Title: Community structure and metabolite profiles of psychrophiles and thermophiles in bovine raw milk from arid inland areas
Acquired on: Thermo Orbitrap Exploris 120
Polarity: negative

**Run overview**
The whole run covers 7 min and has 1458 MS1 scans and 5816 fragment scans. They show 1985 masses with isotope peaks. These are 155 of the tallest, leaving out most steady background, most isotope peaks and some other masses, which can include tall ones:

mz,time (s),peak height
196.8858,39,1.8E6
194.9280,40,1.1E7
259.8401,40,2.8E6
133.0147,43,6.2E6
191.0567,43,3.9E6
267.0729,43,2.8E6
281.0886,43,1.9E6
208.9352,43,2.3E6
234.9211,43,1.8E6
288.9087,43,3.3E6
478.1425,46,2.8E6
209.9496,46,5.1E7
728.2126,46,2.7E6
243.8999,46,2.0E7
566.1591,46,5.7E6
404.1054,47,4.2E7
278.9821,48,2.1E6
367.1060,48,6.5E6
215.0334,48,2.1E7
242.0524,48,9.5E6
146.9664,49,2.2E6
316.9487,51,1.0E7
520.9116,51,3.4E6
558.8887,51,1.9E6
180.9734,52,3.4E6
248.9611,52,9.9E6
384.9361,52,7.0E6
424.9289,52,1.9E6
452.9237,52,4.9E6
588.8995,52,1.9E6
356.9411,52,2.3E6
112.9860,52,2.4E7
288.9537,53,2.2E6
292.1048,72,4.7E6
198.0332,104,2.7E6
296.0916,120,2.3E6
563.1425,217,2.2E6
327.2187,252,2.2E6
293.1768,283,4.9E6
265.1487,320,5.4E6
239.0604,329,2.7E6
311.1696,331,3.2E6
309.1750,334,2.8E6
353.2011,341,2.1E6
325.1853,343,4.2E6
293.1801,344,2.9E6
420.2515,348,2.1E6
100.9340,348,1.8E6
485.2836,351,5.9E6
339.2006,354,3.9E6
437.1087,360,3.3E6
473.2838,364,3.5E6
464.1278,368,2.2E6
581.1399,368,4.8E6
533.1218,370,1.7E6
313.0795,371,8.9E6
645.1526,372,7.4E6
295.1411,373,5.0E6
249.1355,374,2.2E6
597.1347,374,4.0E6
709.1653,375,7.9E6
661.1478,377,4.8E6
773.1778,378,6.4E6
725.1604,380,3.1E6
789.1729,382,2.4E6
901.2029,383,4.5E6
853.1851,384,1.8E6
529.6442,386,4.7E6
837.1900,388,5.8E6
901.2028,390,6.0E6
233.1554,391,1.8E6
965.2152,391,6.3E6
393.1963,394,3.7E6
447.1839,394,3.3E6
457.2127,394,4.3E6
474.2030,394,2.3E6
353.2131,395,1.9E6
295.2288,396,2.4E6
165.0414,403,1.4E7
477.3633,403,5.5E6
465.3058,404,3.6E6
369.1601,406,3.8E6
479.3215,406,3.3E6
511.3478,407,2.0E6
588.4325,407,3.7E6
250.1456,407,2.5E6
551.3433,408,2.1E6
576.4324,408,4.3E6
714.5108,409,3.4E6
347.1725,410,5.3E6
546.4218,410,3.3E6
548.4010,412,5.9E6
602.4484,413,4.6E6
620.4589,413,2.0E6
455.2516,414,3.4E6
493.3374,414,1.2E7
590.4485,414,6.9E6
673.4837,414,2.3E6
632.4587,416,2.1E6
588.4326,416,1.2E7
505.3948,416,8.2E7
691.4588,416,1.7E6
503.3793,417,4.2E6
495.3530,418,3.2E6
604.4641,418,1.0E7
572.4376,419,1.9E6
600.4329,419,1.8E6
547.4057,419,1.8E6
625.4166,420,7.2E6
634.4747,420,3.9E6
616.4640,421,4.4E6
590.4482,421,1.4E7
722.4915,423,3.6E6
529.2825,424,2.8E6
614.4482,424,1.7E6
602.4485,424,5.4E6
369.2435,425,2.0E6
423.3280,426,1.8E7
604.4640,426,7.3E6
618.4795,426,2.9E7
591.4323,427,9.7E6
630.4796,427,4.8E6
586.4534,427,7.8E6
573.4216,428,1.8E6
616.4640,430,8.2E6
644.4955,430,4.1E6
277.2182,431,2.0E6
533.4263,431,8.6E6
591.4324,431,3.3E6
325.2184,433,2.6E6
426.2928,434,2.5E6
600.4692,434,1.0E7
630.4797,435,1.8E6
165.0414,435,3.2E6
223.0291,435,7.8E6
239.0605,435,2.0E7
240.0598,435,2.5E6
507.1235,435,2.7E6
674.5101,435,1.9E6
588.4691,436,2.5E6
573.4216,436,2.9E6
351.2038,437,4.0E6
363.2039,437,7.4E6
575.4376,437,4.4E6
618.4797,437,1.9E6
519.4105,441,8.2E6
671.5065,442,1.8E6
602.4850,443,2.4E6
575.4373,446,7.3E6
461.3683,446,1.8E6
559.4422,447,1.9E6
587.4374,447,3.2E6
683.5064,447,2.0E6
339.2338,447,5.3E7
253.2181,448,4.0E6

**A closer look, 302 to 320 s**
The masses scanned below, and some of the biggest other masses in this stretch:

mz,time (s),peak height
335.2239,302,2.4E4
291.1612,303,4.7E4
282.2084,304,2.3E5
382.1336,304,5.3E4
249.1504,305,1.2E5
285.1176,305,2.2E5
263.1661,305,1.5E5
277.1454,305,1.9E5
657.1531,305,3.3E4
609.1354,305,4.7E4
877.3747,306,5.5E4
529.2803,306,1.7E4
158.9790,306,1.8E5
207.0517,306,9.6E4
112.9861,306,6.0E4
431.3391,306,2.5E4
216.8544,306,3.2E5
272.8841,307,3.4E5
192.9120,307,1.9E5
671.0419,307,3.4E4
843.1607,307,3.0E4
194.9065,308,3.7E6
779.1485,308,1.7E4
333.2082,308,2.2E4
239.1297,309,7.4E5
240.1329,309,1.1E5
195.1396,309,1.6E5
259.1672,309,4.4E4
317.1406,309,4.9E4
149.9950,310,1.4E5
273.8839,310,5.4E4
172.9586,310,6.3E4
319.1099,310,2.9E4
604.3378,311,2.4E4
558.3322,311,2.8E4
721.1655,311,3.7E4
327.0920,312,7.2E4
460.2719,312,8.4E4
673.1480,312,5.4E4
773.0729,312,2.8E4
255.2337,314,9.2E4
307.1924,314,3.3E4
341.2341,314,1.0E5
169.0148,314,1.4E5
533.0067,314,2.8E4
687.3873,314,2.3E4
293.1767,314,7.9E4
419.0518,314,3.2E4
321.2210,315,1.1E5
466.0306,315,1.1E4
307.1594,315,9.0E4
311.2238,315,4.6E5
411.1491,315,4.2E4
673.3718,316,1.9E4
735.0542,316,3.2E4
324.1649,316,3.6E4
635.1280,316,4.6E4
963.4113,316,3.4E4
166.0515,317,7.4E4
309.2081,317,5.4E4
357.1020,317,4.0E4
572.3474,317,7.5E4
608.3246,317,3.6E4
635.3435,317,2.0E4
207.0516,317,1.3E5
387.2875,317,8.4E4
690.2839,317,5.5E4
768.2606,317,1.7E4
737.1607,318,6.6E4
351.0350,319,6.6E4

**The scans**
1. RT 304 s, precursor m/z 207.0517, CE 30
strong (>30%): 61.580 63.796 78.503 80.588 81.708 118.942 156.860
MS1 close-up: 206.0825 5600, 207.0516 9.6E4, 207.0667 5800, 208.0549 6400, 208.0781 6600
The ion is C7H11O7-. This scan alone may not settle the call. Much of the strong signal is not assigned to this ion.

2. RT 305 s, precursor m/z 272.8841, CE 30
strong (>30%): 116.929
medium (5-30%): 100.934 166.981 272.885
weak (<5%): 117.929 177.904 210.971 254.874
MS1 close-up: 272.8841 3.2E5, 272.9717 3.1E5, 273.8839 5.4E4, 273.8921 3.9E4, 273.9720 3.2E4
Reads as inorganic or metal-containing ion. Confidence 0.80. The spectrum may be mixed.

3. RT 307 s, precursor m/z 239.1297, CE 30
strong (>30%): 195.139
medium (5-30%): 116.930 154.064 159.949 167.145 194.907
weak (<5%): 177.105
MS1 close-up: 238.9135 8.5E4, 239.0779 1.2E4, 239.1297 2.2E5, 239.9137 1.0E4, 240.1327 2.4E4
Likely formula C13H20O4 ([M-H]-, ion C13H19O4-). This scan alone may not settle the call. Confidence 0.74.
Peaks: m/z 154.064 C8H10O3-•; m/z 167.145 C11H19O- (loss of C2O3); m/z 195.139 C12H19O2- (loss of CO2)

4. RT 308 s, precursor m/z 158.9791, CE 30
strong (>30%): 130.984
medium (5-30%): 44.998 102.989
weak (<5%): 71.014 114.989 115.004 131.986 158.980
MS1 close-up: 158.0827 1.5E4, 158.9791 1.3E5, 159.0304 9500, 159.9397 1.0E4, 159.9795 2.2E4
Probably not a sample metabolite as such: magnesium adduct ion, MgC3H3O6-. Confidence 0.86.

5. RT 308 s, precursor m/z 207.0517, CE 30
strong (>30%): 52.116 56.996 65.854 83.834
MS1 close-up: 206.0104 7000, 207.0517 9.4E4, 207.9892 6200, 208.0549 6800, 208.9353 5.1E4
The ion is C7H11O7-. This scan alone may not settle the call. Much of the strong signal is not assigned to this ion.

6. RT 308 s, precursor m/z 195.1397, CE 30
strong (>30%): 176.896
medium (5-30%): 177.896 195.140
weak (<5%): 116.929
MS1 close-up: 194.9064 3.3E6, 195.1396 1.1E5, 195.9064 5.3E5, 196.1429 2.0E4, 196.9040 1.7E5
The ion is C12H19O2-. May be an in-source fragment. The spectrum may be mixed.

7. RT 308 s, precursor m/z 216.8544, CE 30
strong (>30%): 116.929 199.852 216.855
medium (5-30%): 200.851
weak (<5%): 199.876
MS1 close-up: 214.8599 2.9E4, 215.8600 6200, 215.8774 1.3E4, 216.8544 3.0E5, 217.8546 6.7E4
Reads as inorganic or metal-containing ion. Confidence 0.80.

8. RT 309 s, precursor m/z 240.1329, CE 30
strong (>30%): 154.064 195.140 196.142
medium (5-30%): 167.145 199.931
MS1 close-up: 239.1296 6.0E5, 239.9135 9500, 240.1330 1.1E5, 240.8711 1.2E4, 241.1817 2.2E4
Likely formula C13H20O4 ([M-H]-, ion C13H19O4-). The selected precursor is its M+1 isotope peak. Confidence 0.74.

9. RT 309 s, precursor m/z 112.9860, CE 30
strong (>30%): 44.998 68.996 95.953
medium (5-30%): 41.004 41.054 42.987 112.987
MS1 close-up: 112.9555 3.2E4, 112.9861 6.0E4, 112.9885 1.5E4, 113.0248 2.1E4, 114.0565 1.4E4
[M-H]- of C2HF3O2; best candidate, uncertain: Trifluoroacetic acid, O=C(O)C(F)(F)F. Much of the strong signal is not assigned to this ion. The spectrum may be mixed.

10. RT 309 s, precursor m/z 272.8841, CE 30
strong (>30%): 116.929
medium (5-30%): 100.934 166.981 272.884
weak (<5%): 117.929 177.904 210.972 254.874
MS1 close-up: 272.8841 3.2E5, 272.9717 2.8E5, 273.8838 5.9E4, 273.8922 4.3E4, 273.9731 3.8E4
Reads as inorganic or metal-containing ion. Confidence 0.80.

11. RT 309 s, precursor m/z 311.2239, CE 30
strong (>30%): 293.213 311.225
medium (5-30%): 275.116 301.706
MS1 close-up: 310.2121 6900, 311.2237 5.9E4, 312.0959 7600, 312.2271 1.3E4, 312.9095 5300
Likely formula C18H32O4 ([M-H]-, ion C18H31O4-). Confidence 0.88.
Peaks: m/z 293.213 C18H29O3- (loss of H2O); m/z 311.225 C18H31O4- (precursor)

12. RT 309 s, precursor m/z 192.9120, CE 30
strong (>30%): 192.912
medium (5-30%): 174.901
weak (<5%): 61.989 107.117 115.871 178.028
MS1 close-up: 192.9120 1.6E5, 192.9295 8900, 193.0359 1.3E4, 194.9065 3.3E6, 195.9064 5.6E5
Reads as inorganic or metal-containing ion. Confidence 0.80.

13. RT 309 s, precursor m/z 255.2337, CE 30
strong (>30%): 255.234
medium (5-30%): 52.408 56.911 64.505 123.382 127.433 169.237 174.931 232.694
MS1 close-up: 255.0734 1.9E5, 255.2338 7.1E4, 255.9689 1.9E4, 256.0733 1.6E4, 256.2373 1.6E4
Tentative composition C16H31O2-. This scan alone may not settle the call. The spectrum may be mixed.

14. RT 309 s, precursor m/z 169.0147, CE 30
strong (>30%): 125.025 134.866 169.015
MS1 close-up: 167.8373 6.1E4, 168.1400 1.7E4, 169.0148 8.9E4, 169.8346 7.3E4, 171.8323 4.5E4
[M-H]- of C7H6O5; best candidate, uncertain: Gallic acid, O=C(O)c1cc(O)c(O)c(O)c1. Confidence 0.52.
Peaks: m/z 125.025 C6H5O3- (loss of CO2); m/z 169.015 C7H5O5- (precursor)
Possible structures for C7H6O5 [M-H]- (probability): Gallic acid, O=C(O)c1cc(O)c(O)c(O)c1 (0.52); Phloroglucinol carboxylic acid, O=C(O)c1c(O)cc(O)cc1O (0.08); other (0.40)

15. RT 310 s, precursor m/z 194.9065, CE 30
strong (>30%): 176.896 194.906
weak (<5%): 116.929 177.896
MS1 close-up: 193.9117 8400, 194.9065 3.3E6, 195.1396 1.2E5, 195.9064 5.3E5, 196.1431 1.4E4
Reads as inorganic or metal-containing ion. Confidence 0.80.

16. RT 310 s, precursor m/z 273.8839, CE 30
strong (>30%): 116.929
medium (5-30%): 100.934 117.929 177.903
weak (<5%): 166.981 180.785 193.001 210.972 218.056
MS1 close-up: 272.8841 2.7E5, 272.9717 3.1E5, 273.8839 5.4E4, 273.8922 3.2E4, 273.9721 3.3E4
Reads as inorganic or metal-containing ion. Confidence 0.80. The spectrum may be mixed.

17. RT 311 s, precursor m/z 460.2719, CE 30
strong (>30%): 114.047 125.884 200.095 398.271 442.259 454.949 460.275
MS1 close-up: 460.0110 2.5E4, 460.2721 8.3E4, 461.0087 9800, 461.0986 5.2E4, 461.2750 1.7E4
Tentative composition C26H38NO6-.

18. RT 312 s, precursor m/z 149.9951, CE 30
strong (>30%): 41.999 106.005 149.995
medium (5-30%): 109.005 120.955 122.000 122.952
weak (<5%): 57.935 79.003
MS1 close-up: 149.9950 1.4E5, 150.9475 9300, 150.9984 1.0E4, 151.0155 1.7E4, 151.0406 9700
Likely formula C5HN3O3 ([M-H]-, ion C5N3O3-). Confidence 0.81.
Peaks: m/z 106.005 C4N3O- (loss of CO2); m/z 122.000 C4N3O2- (loss of CO); m/z 149.995 C5N3O3- (precursor)
Possible structures for C5HN3O3 [M-H]- (probability): [1,3]oxazolo[5,4-d]pyrimidine-2,5-dione, O=C1N=CC2=NC(=O)OC2=N1 (0.16); pyrrolo[3,4-d]imidazole-2,4,6-trione, O=c1nc2c(=O)[nH]c(=O)c-2n1 (0.06); other (0.78)

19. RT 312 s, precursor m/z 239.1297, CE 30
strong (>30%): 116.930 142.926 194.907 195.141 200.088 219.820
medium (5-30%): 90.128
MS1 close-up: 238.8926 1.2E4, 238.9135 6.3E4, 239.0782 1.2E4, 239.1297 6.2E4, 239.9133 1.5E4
Tentative composition C13H19O4-. Much of the strong signal is not assigned to this ion. The spectrum may be mixed.

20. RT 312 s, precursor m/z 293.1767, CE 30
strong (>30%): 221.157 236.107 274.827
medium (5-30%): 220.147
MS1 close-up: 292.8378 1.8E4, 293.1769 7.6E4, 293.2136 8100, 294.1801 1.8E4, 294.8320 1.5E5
The ion is C17H25O4-. This scan alone may not settle the call. Much of the strong signal is not assigned to this ion.

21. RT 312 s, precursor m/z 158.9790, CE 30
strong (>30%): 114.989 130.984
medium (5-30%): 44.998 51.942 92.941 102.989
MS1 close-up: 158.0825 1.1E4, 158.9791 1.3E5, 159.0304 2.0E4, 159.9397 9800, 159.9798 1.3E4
Probably not a sample metabolite as such: magnesium adduct ion, MgC3H3O6-. Confidence 0.86.

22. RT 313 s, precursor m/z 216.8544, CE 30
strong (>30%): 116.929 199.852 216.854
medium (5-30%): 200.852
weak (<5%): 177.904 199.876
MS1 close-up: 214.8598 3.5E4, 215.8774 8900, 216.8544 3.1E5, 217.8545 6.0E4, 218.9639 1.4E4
Reads as inorganic or metal-containing ion. Confidence 0.80.

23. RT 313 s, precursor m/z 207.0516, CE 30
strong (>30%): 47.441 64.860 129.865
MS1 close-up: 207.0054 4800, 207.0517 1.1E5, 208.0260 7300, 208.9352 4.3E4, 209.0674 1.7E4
The ion is C7H11O7-. This scan alone may not settle the call. Much of the strong signal is not assigned to this ion.

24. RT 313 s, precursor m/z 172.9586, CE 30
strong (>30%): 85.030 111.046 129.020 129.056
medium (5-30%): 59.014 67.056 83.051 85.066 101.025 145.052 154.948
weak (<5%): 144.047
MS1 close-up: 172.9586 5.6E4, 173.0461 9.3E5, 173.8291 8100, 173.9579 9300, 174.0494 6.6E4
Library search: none. Formula: undetermined. The spectrum may be mixed.

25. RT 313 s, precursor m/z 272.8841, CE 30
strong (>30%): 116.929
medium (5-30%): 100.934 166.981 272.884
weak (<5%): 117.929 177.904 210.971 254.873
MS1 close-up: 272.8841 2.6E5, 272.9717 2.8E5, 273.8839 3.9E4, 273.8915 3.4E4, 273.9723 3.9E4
Reads as inorganic or metal-containing ion. Confidence 0.80. The spectrum may be mixed.

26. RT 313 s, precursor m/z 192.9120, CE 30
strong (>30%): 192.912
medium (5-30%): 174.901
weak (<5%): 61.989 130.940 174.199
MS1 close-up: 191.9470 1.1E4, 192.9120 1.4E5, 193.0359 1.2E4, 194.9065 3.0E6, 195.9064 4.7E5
Reads as inorganic or metal-containing ion. Confidence 0.65.

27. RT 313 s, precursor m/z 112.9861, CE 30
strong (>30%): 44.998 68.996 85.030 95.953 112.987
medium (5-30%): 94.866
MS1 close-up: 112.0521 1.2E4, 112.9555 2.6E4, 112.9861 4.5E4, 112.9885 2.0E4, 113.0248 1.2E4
[M-H]- of C2HF3O2; best candidate, uncertain: Trifluoroacetic acid, O=C(O)C(F)(F)F. Much of the strong signal is not assigned to this ion. The spectrum may be mixed.

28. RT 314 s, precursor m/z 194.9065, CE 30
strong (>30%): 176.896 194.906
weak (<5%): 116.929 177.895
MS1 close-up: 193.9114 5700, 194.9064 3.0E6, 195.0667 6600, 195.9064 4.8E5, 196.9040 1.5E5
Reads as inorganic or metal-containing ion. Confidence 0.80.

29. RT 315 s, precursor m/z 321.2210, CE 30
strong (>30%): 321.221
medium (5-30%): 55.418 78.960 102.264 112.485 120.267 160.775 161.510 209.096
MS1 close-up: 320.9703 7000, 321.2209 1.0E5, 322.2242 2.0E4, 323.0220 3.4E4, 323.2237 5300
Likely formula C16H35O4P ([M-H]-, ion C16H34O4P-).

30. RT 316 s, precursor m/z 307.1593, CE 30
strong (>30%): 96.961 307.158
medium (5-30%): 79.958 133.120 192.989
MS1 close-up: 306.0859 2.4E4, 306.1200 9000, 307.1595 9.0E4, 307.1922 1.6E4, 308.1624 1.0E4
Tentative composition C14H27O5S-. Confidence 0.58.
Peaks: m/z 96.961 HO4S-; m/z 307.158 C14H27O5S- (precursor)
Possible structures for C14H28O5S [M-H]- (probability): 1-(2-hydroxycyclopropyl)undecan-2-yl hydrogen sulfate, CCCCCCCCCC(CC1CC1O)OS(=O)(=O)O (0.13); 13-oxotetradecan-5-yl hydrogen sulfate, CCCCC(CCCCCCCC(C)=O)OS(=O)(=O)O (0.04); Acetic acid, sulfo-, 1-dodecyl ester, CCCCCCCCCCCCOC(=O)CS(=O)(=O)O (0.03); other (0.80)

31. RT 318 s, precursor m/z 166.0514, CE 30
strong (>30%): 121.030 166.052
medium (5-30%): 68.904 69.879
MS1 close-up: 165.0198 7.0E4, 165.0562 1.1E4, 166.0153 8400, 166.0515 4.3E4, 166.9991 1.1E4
Likely formula C8H9NO3 ([M-H]-, ion C8H8NO3-). Confidence 0.89.
Peaks: m/z 121.030 C7H5O2- (loss of CH3NO); m/z 166.052 C8H8NO3- (precursor)

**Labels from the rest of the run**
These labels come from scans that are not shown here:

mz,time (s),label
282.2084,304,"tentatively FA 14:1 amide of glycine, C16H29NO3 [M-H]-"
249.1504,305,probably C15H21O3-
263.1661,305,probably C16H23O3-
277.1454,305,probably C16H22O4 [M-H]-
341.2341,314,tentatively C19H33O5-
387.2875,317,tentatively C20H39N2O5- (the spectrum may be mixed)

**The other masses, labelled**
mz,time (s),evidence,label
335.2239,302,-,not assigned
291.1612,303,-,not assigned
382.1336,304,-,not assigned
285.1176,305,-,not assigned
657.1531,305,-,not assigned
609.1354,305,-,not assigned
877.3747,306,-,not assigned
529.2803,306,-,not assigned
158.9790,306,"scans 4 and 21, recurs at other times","probably a magnesium adduct ion (perhaps background, or a peak's tail)"
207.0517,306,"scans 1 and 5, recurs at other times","probably C7H11O7- (the spectrum may be mixed) (perhaps background, or a peak's tail)"
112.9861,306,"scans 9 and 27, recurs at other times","tentatively Trifluoroacetic acid, C2HF3O2 [M-H]- (the spectrum may be mixed), usually a lab contaminant (perhaps background, or a peak's tail)"
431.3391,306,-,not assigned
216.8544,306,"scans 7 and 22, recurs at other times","probably an inorganic or metal-containing ion (perhaps background, or a peak's tail)"
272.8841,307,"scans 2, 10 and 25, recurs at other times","probably an inorganic or metal-containing ion (perhaps background, or a peak's tail)"
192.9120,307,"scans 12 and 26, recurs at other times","probably an inorganic or metal-containing ion (perhaps background, or a peak's tail)"
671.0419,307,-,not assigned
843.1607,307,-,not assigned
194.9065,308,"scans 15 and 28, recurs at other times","probably an inorganic or metal-containing ion (perhaps background, or a peak's tail)"
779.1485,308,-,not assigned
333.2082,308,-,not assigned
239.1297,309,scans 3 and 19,probably C13H20O4 [M-H]-
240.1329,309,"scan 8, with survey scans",probably an isotope peak of 239.1297
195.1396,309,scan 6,probably C12H19O2- (the spectrum may be mixed)
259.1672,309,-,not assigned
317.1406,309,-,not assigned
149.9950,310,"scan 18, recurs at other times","probably C5HN3O3 [M-H]- (perhaps background, or a peak's tail)"
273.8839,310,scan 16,probably an inorganic or metal-containing ion
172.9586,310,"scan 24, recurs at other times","not assigned (perhaps background, or a peak's tail)"
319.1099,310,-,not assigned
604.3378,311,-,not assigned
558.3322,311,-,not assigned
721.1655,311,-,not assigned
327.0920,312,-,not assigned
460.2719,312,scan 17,tentatively C26H38NO6-
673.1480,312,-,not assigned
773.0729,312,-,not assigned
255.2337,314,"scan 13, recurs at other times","tentatively C16H31O2- (the spectrum may be mixed) (perhaps background, or a peak's tail)"
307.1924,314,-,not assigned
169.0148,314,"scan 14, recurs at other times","tentatively Gallic acid, C7H6O5 [M-H]- (perhaps background, or a peak's tail)"
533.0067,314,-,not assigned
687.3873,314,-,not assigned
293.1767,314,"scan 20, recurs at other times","probably C17H25O4- (the spectrum may be mixed) (perhaps background, or a peak's tail)"
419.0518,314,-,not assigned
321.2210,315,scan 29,probably C16H35O4P [M-H]-
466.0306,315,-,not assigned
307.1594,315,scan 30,tentatively C14H27O5S-
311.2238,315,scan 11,probably C18H32O4 [M-H]-
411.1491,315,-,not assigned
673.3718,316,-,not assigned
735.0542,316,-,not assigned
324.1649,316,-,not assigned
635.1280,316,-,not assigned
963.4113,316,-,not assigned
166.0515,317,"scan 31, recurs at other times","probably C8H9NO3 [M-H]- (perhaps background, or a peak's tail)"
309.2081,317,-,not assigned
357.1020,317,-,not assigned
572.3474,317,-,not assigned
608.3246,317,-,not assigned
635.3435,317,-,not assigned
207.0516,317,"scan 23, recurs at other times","probably C7H11O7- (the spectrum may be mixed) (perhaps background, or a peak's tail)"
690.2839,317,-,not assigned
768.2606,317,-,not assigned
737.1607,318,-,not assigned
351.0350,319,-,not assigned